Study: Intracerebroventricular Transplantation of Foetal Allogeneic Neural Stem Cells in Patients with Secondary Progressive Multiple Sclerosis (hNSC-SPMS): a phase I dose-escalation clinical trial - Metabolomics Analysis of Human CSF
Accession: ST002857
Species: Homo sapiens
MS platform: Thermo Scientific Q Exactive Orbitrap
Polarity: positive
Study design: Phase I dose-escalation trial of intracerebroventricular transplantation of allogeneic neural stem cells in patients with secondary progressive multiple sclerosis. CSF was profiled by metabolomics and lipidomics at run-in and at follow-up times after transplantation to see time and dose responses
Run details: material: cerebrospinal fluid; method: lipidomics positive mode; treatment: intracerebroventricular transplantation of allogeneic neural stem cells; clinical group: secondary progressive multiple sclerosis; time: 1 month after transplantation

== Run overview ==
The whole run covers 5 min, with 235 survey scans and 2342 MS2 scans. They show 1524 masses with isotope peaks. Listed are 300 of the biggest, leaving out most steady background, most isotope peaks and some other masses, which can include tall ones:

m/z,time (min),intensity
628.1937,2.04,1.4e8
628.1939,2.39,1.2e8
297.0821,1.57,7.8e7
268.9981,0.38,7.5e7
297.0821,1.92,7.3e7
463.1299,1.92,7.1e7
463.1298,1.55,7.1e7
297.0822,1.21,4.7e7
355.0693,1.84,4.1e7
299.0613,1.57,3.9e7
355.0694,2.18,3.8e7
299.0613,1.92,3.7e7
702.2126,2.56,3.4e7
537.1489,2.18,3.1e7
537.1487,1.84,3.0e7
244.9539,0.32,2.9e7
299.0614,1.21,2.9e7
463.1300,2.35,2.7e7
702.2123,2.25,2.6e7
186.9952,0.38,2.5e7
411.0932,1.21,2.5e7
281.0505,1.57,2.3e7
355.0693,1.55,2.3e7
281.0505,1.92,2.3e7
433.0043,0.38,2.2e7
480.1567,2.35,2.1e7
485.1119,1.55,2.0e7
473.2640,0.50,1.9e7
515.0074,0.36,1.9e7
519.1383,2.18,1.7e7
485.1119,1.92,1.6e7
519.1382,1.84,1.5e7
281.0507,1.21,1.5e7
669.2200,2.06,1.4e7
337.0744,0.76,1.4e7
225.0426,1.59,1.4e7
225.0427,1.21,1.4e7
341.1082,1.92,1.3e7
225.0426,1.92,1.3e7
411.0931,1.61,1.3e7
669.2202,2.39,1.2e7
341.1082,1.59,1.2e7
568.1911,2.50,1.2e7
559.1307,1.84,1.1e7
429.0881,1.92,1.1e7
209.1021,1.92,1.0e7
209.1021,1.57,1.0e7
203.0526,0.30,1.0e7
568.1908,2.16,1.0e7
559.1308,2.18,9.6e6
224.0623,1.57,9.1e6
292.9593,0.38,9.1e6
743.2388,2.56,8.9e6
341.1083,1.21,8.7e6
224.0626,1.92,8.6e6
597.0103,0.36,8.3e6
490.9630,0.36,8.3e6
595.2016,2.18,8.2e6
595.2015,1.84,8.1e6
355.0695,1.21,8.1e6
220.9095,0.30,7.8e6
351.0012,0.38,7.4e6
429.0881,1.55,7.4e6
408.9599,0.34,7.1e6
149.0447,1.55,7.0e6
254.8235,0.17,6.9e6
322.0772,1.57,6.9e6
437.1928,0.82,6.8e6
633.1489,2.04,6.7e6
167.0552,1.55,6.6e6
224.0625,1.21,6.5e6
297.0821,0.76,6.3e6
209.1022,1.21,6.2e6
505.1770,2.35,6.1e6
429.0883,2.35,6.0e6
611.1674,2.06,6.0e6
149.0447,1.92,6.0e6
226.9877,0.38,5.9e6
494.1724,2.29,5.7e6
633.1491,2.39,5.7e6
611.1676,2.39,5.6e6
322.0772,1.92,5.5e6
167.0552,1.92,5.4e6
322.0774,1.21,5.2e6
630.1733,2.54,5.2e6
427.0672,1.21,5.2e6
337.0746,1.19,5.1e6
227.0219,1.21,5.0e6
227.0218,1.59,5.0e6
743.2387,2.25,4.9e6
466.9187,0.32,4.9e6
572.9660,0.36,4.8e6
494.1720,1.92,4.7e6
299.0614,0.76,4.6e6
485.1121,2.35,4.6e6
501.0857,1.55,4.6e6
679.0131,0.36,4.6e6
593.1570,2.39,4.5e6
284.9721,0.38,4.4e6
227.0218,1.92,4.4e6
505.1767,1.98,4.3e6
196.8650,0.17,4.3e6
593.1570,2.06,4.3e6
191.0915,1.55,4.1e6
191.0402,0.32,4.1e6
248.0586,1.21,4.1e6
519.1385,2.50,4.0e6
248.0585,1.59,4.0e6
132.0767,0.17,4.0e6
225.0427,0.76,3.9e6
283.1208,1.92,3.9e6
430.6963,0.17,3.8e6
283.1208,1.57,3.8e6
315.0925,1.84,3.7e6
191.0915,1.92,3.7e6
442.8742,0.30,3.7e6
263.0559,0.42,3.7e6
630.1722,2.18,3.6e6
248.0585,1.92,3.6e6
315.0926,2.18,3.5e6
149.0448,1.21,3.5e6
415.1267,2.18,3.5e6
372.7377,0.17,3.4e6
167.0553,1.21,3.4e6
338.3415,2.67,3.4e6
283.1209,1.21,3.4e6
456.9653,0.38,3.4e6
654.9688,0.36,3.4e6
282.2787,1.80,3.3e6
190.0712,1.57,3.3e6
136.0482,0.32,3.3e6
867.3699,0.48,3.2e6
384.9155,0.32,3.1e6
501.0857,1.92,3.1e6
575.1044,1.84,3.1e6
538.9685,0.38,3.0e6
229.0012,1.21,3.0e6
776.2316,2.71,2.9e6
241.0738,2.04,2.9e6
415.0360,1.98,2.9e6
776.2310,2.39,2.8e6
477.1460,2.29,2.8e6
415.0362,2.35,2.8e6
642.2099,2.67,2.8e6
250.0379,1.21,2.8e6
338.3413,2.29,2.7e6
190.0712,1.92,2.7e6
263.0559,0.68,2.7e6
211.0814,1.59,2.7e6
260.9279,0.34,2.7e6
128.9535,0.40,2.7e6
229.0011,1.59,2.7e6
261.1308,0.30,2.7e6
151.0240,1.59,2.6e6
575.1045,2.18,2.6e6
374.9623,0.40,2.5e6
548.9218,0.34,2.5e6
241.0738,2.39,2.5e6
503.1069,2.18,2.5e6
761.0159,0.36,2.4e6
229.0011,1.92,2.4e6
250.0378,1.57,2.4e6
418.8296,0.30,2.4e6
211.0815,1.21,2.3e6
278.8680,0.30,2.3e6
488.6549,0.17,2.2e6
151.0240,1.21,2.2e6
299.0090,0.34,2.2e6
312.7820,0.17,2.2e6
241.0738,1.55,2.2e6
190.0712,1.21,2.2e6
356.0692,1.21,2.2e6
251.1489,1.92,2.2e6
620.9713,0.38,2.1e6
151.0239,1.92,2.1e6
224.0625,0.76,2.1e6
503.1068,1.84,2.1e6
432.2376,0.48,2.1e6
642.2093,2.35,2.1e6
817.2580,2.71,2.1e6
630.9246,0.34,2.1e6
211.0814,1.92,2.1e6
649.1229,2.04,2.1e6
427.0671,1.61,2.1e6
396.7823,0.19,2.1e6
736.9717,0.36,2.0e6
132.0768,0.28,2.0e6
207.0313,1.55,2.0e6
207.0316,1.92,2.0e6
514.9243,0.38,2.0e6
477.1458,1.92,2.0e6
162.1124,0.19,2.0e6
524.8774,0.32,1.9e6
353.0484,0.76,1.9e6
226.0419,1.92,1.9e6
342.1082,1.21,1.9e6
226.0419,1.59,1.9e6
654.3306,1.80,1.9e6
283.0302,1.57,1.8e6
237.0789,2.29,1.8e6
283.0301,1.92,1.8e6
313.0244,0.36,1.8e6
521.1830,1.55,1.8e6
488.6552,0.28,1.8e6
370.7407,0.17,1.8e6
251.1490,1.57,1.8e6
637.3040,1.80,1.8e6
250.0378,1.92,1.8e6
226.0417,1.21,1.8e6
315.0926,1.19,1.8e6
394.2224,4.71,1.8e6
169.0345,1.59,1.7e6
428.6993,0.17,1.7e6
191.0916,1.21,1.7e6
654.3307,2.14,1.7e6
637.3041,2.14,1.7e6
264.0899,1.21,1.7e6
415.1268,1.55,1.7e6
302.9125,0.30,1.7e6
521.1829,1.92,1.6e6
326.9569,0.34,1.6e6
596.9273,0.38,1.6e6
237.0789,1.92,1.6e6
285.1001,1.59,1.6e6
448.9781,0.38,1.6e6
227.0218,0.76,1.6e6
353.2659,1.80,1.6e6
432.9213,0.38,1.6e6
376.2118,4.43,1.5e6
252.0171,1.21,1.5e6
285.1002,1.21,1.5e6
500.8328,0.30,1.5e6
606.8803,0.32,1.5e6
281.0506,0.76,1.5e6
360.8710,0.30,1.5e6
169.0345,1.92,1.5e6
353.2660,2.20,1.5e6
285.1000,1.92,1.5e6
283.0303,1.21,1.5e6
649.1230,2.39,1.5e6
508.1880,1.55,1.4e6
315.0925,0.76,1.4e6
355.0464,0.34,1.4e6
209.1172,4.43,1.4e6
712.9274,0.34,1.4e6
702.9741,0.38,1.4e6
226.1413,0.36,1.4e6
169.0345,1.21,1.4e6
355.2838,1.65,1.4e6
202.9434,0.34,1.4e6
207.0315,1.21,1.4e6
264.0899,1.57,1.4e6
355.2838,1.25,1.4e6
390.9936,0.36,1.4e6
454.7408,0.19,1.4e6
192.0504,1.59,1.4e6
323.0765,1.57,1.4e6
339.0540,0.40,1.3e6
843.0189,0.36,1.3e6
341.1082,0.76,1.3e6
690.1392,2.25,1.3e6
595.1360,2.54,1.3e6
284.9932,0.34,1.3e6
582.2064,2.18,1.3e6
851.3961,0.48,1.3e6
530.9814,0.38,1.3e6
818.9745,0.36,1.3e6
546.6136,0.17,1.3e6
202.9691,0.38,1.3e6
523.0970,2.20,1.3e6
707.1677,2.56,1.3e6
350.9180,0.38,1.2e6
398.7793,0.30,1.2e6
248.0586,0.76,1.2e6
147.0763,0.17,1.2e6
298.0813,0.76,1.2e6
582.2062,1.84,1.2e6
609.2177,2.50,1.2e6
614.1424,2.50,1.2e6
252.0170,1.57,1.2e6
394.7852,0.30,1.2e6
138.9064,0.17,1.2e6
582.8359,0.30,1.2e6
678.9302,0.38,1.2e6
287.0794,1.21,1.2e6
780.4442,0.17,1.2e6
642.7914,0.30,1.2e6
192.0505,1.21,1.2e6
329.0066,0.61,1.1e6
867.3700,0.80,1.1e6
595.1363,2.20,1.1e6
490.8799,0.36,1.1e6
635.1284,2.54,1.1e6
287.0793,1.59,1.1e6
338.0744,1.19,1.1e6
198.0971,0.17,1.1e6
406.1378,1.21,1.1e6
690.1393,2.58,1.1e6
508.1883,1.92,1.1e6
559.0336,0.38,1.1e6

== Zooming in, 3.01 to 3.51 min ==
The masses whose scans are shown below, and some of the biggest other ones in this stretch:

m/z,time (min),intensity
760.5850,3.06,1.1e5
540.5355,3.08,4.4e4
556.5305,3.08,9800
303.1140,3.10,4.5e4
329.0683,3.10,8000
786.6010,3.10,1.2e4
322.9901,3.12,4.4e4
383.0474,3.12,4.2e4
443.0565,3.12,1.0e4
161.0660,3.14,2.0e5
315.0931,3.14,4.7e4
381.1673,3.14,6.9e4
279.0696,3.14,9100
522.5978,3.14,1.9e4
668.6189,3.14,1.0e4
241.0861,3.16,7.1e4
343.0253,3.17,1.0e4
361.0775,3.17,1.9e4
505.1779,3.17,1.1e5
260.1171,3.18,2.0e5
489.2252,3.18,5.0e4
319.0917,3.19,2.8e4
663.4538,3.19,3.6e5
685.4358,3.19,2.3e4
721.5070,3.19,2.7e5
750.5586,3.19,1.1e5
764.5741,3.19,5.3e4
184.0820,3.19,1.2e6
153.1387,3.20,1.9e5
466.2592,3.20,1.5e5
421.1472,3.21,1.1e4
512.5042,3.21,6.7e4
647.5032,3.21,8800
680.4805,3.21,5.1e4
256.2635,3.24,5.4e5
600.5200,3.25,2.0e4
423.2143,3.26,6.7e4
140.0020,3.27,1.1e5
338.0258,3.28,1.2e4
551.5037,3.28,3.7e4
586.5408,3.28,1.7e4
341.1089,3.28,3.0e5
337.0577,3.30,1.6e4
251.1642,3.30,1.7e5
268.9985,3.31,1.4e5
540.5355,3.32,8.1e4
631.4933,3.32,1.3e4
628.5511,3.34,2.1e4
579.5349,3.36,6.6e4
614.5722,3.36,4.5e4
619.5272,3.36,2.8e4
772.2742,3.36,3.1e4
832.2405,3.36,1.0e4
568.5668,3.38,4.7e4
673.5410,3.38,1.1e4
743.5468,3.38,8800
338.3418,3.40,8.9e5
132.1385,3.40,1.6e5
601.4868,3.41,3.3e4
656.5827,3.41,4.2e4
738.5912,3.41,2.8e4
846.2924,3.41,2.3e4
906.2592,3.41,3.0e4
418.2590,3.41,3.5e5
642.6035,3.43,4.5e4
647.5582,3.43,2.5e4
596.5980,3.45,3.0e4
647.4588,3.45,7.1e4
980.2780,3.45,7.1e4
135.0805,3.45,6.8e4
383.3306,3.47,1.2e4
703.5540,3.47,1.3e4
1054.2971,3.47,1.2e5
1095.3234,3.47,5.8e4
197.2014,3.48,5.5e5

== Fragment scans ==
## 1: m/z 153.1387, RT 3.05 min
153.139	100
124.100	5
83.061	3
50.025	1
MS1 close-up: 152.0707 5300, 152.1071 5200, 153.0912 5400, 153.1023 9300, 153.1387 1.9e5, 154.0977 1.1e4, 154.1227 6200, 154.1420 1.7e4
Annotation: Composition C9H17N2+; not identified further.
Assigned peaks:
  83.061: C4H7N2+
  153.139: C9H17N2+ precursor

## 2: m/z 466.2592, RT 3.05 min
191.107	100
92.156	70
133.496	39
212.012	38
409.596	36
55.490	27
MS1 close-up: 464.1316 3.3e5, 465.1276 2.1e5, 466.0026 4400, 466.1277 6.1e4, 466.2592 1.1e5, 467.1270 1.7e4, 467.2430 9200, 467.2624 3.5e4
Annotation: Composition C28H36NO5+; not identified further. A better scan would help confirm this. Much of the strong signal is not assigned to this ion.

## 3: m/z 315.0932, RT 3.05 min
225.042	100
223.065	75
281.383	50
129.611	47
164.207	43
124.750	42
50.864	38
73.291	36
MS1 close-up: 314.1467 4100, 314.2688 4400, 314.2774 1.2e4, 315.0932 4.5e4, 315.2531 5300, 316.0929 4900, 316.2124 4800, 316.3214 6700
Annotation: Reads as siloxane background ion. A better scan would help confirm this.

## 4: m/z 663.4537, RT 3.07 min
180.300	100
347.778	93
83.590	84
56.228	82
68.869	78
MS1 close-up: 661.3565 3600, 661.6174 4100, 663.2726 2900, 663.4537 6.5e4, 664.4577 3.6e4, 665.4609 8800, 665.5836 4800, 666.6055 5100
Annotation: Composition C42H64O4P+; not identified further. A better scan would help confirm this. Much of the strong signal is not assigned to this ion.

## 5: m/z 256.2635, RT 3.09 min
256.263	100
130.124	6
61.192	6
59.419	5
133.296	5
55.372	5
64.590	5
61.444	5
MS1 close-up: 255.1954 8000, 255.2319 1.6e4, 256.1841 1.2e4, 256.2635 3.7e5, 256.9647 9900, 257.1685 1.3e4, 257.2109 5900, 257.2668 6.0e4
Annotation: Composition C16H34NO+; not identified further. A better scan would help confirm this.

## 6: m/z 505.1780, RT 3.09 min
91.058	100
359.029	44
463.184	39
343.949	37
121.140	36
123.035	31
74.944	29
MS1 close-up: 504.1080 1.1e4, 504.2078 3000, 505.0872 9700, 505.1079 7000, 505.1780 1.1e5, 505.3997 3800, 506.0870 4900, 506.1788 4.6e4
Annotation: Reads as siloxane background ion. A better scan would help confirm this.

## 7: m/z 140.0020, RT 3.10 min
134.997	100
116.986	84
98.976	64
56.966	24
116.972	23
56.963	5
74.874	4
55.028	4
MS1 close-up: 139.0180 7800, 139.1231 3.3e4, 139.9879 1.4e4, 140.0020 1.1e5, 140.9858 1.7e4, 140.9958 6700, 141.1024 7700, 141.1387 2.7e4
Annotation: Reads as inorganic or metal-containing ion.

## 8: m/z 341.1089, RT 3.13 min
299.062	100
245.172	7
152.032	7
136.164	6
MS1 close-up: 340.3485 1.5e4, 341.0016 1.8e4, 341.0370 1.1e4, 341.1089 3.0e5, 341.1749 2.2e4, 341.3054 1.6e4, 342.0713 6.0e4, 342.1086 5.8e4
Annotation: Reads as siloxane background ion. A better scan would help confirm this.

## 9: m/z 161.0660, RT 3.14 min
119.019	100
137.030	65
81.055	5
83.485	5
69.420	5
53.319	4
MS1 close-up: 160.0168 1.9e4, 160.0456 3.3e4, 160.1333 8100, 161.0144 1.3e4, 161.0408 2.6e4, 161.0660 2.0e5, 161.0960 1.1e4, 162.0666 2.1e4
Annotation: Reads as magnesium adduct ion (MgC5H13O4+). A better scan would help confirm this.

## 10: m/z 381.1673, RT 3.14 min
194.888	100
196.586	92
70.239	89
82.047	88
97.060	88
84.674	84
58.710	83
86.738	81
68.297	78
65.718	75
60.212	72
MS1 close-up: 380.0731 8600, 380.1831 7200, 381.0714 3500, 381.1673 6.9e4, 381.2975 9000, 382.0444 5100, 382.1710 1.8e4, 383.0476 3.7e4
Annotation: Composition C21H26NaO5+; not identified further. Another ion of the same compound would help confirm this. Much of the strong signal is not assigned to this ion.

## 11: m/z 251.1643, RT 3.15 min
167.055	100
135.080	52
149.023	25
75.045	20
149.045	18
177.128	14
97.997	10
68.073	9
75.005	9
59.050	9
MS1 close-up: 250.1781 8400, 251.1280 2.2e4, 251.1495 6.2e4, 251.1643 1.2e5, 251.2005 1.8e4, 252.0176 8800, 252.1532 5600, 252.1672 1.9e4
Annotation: Ion formula probably C15H23O3+. Much of the strong signal is not assigned to this ion. The spectrum may be mixed.

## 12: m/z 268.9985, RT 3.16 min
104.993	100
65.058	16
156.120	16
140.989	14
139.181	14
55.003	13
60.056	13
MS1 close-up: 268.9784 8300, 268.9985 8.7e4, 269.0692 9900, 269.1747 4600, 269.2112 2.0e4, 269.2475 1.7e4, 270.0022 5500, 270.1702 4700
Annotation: Reads as salt cluster ion (C6H9O6Na4+). A better scan would help confirm this.

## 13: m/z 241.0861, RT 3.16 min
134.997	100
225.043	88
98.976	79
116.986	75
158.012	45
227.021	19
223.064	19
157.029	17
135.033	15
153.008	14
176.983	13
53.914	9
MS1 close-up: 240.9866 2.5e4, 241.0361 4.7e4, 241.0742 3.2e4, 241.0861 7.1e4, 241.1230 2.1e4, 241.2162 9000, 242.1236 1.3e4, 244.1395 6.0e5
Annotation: Reads as calcium adduct ion (CaC9H17N2O3+). The spectrum may be mixed.

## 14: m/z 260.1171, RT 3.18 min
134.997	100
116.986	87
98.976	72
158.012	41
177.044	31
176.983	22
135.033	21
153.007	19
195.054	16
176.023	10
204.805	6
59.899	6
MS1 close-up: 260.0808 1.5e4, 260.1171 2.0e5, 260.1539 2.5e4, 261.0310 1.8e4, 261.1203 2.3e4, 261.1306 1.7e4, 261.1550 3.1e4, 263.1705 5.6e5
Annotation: Reads as calcium adduct ion (CaC10H22NO4+).

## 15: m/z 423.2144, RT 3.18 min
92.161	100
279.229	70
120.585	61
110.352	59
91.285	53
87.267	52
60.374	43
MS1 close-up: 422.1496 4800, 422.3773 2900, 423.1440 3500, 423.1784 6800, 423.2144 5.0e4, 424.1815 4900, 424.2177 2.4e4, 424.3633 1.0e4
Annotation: Composition C24H32NaO5+; not identified further. Another ion of the same compound would help confirm this. Much of the strong signal is not assigned to this ion.

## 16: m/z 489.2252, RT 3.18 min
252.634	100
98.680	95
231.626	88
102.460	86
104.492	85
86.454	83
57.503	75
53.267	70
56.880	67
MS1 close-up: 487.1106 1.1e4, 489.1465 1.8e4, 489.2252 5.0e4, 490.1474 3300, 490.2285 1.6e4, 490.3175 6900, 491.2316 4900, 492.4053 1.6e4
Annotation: Composition C28H34NaO6+; not identified further. Another ion of the same compound would help confirm this. Much of the strong signal is not assigned to this ion.

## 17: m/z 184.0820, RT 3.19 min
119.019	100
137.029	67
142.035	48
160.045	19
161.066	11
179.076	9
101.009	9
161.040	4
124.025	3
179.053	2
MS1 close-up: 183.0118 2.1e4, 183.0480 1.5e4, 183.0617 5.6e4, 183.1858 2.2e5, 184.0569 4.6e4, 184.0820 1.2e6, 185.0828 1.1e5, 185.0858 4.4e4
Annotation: Reads as magnesium adduct ion (MgC7H14NO3+).

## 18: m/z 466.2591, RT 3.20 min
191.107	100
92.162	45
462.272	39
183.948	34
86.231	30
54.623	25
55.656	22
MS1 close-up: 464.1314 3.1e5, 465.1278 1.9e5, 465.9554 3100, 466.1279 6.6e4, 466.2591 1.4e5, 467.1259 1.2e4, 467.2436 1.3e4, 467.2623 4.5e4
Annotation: Composition C28H36NO5+; not identified further. A better scan would help confirm this. Much of the strong signal is not assigned to this ion.

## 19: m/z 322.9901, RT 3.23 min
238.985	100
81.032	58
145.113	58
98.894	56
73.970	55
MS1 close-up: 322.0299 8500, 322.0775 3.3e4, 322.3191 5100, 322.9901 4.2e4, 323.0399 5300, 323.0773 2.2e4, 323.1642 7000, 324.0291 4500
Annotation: Reads as inorganic or metal-containing ion.

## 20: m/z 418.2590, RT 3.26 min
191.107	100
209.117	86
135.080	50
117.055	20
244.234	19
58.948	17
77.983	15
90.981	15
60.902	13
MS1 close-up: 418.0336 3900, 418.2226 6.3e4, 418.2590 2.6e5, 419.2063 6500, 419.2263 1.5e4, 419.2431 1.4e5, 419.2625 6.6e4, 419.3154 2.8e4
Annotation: Ion C24H36NO5+, likely [M+NH4]+ of C24H32O5; structure open. Class: Benzene and substituted derivatives.
Structure candidates for C24H32O5 [M+NH4]+, most likely first:
  CCCOCC(O)COc1ccc(C(C)(C)c2ccc(OCC3CO3)cc2)cc1, p=0.27
  CC(C)OCC(O)COc1ccc(C(C)(C)c2ccc(OCC3CO3)cc2)cc1 (in silico), p=0.16
  other, p=0.57
Assigned peaks:
  117.055: C5H9O3+
  135.080: C9H11O+
  191.107: C12H15O2+
  209.117: C12H17O3+

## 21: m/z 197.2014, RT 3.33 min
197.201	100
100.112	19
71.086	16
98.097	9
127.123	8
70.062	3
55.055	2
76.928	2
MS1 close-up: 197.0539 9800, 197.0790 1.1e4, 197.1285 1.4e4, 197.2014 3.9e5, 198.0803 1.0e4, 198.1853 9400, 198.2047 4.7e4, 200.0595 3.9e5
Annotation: Composition C12H25N2+; not identified further.
Assigned peaks:
  55.055: C4H7+
  71.086: C5H11+
  98.097: C6H12N+
  100.112: C6H14N+
  127.123: C7H15N2+
  197.201: C12H25N2+ precursor

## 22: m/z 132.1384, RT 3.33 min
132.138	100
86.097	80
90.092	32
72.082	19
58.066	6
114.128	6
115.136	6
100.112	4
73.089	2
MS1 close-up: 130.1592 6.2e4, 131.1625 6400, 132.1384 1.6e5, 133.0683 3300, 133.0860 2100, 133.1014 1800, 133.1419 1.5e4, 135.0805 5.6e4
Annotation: Composition C7H18NO+; not identified further. Class: Organonitrogen compounds.
Assigned peaks:
  58.066: C3H8N+
  72.082: C4H10N+
  86.097: C5H12N+
  90.092: C4H12NO+
  100.112: C6H14N+
  114.128: C7H16N+
  132.138: C7H18NO+ precursor

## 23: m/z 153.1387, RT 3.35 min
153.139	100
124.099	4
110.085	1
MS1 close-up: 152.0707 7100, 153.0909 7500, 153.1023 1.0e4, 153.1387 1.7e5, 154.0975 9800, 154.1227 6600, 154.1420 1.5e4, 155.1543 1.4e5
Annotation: Composition C9H17N2+; not identified further.

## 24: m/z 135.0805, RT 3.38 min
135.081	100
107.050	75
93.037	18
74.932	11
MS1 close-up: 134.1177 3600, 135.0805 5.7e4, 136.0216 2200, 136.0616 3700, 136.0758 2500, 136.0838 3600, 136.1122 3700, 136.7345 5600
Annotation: Composition C9H11O+; not identified further.
Structure candidates for C9H10O [M+H]+, most likely first:
  Chavicol, C=CCc1ccc(O)cc1, p=0.05
  3-methyl-2-oxabicyclo[3.3.1]nona-1(8),5(9),6-triene, CC1Cc2cccc(c2)O1, p=0.05
  2-allylphenol, C=CCc1ccccc1O, p=0.04
  Chromane, c1ccc2c(c1)CCCO2, p=0.03
  2-propyl-7-oxabicyclo[4.1.0]hepta-1,3,5-triene, CCCc1cccc2c1O2, p=0.03
  other, p=0.80
Assigned peaks:
  107.050: C7H7O+
  135.081: C9H11O+ precursor

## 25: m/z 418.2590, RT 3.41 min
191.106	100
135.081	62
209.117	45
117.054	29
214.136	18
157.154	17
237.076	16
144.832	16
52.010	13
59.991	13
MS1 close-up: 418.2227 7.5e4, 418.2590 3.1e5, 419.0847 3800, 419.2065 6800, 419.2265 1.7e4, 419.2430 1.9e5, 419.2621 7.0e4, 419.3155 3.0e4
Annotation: Ion C24H36NO5+, likely [M+NH4]+ of C24H32O5; structure open. Class: Benzene and substituted derivatives.
Structure candidates for C24H32O5 [M+NH4]+, most likely first:
  CCCOCC(O)COc1ccc(C(C)(C)c2ccc(OCC3CO3)cc2)cc1, p=0.27
  CC(C)OCC(O)COc1ccc(C(C)(C)c2ccc(OCC3CO3)cc2)cc1 (in silico), p=0.16
  other, p=0.57
Assigned peaks:
  117.054: C5H9O3+
  135.081: C9H11O+
  191.106: C12H15O2+
  209.117: C12H17O3+
  214.136: C15H18O+•
  237.076: C12H13O5+

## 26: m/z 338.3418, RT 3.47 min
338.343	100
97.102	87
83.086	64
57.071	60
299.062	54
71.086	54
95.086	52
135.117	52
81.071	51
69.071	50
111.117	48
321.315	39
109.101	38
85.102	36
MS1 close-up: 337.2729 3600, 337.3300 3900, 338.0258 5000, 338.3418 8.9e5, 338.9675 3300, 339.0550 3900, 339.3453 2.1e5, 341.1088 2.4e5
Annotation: [M+H]+ of FA 22:1 amide, C22H43NO.
Assigned peaks:
  57.071: C4H9+
  69.071: C5H9+
  71.086: C5H11+
  81.071: C6H9+
  83.086: C6H11+
  85.102: C6H13+
  95.086: C7H11+
  97.102: C7H13+
  109.101: C8H13+
  111.117: C8H15+
  135.117: C10H15+
  321.315: C22H41O+
  338.343: C22H44NO+ precursor

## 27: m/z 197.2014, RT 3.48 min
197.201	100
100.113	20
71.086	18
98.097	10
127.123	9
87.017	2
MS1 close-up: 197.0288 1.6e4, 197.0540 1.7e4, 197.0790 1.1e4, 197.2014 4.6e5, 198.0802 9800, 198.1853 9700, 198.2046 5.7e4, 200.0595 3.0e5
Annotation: Composition C12H25N2+; not identified further.
Assigned peaks:
  71.086: C5H11+
  98.097: C6H12N+
  100.113: C6H14N+
  127.123: C7H15N2+
  197.201: C12H25N2+ precursor

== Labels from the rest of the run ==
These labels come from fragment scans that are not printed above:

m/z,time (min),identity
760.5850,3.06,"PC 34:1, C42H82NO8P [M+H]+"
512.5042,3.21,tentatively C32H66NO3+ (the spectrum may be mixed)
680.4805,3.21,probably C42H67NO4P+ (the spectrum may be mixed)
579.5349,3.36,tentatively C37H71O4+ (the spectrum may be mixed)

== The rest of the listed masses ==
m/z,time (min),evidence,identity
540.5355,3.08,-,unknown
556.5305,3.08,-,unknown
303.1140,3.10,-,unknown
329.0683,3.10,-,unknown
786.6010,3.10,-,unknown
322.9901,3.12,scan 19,probably an inorganic or metal-containing ion
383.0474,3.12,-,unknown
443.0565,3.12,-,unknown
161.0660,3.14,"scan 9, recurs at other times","probably a magnesium adduct ion (perhaps background, or a peak's tail)"
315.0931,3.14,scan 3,probably a siloxane background ion
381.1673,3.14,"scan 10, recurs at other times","probably C21H26NaO5+ (the spectrum may be mixed) (perhaps background, or a peak's tail)"
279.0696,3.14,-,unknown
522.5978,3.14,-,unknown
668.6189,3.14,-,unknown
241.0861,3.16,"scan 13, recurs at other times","probably a calcium adduct ion (perhaps background, or a peak's tail)"
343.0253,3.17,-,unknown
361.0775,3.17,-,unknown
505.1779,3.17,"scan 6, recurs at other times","probably a siloxane background ion (perhaps background, or a peak's tail)"
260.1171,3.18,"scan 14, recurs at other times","probably a calcium adduct ion (perhaps background, or a peak's tail)"
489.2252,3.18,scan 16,probably C28H34NaO6+ (the spectrum may be mixed)
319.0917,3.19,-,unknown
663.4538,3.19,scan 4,probably C42H64O4P+ (the spectrum may be mixed)
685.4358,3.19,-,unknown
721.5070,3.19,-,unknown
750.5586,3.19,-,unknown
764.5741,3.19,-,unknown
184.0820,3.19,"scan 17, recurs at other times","probably a magnesium adduct ion (perhaps background, or a peak's tail)"
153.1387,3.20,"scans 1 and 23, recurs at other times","C9H17N2+ (perhaps background, or a peak's tail)"
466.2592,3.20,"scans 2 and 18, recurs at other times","probably C28H36NO5+ (the spectrum may be mixed) (perhaps background, or a peak's tail)"
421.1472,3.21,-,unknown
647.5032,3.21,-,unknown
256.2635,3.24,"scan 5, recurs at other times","probably C16H34NO+ (perhaps background, or a peak's tail)"
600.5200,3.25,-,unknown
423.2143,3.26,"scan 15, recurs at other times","probably C24H32NaO5+ (the spectrum may be mixed) (perhaps background, or a peak's tail)"
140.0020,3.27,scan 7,probably an inorganic or metal-containing ion
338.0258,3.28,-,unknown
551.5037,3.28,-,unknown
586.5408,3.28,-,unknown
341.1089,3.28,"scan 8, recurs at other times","probably a siloxane background ion (perhaps background, or a peak's tail)"
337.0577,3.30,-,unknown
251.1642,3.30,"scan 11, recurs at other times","tentatively C15H23O3+ (the spectrum may be mixed) (perhaps background, or a peak's tail)"
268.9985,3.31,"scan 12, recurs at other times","probably a salt cluster ion (perhaps background, or a peak's tail)"
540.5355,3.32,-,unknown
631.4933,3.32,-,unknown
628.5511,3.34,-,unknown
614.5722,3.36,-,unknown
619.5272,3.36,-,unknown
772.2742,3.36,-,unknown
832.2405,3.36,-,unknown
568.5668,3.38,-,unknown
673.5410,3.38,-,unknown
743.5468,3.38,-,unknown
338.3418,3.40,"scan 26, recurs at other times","FA 22:1 amide, C22H43NO [M+H]+, usually a lab contaminant (perhaps background, or a peak's tail)"
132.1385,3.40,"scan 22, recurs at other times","C7H18NO+ (perhaps background, or a peak's tail)"
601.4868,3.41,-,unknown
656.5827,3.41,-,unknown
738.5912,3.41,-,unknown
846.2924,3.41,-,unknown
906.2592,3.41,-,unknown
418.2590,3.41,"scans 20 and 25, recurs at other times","probably C24H32O5 [M+NH4]+ (perhaps background, or a peak's tail)"
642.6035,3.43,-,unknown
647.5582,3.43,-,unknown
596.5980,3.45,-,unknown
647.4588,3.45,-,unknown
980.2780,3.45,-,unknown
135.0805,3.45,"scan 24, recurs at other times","C9H11O+ (perhaps background, or a peak's tail)"
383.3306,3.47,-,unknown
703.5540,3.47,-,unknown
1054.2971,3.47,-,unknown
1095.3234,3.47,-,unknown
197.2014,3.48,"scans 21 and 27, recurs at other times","C12H25N2+ (perhaps background, or a peak's tail)"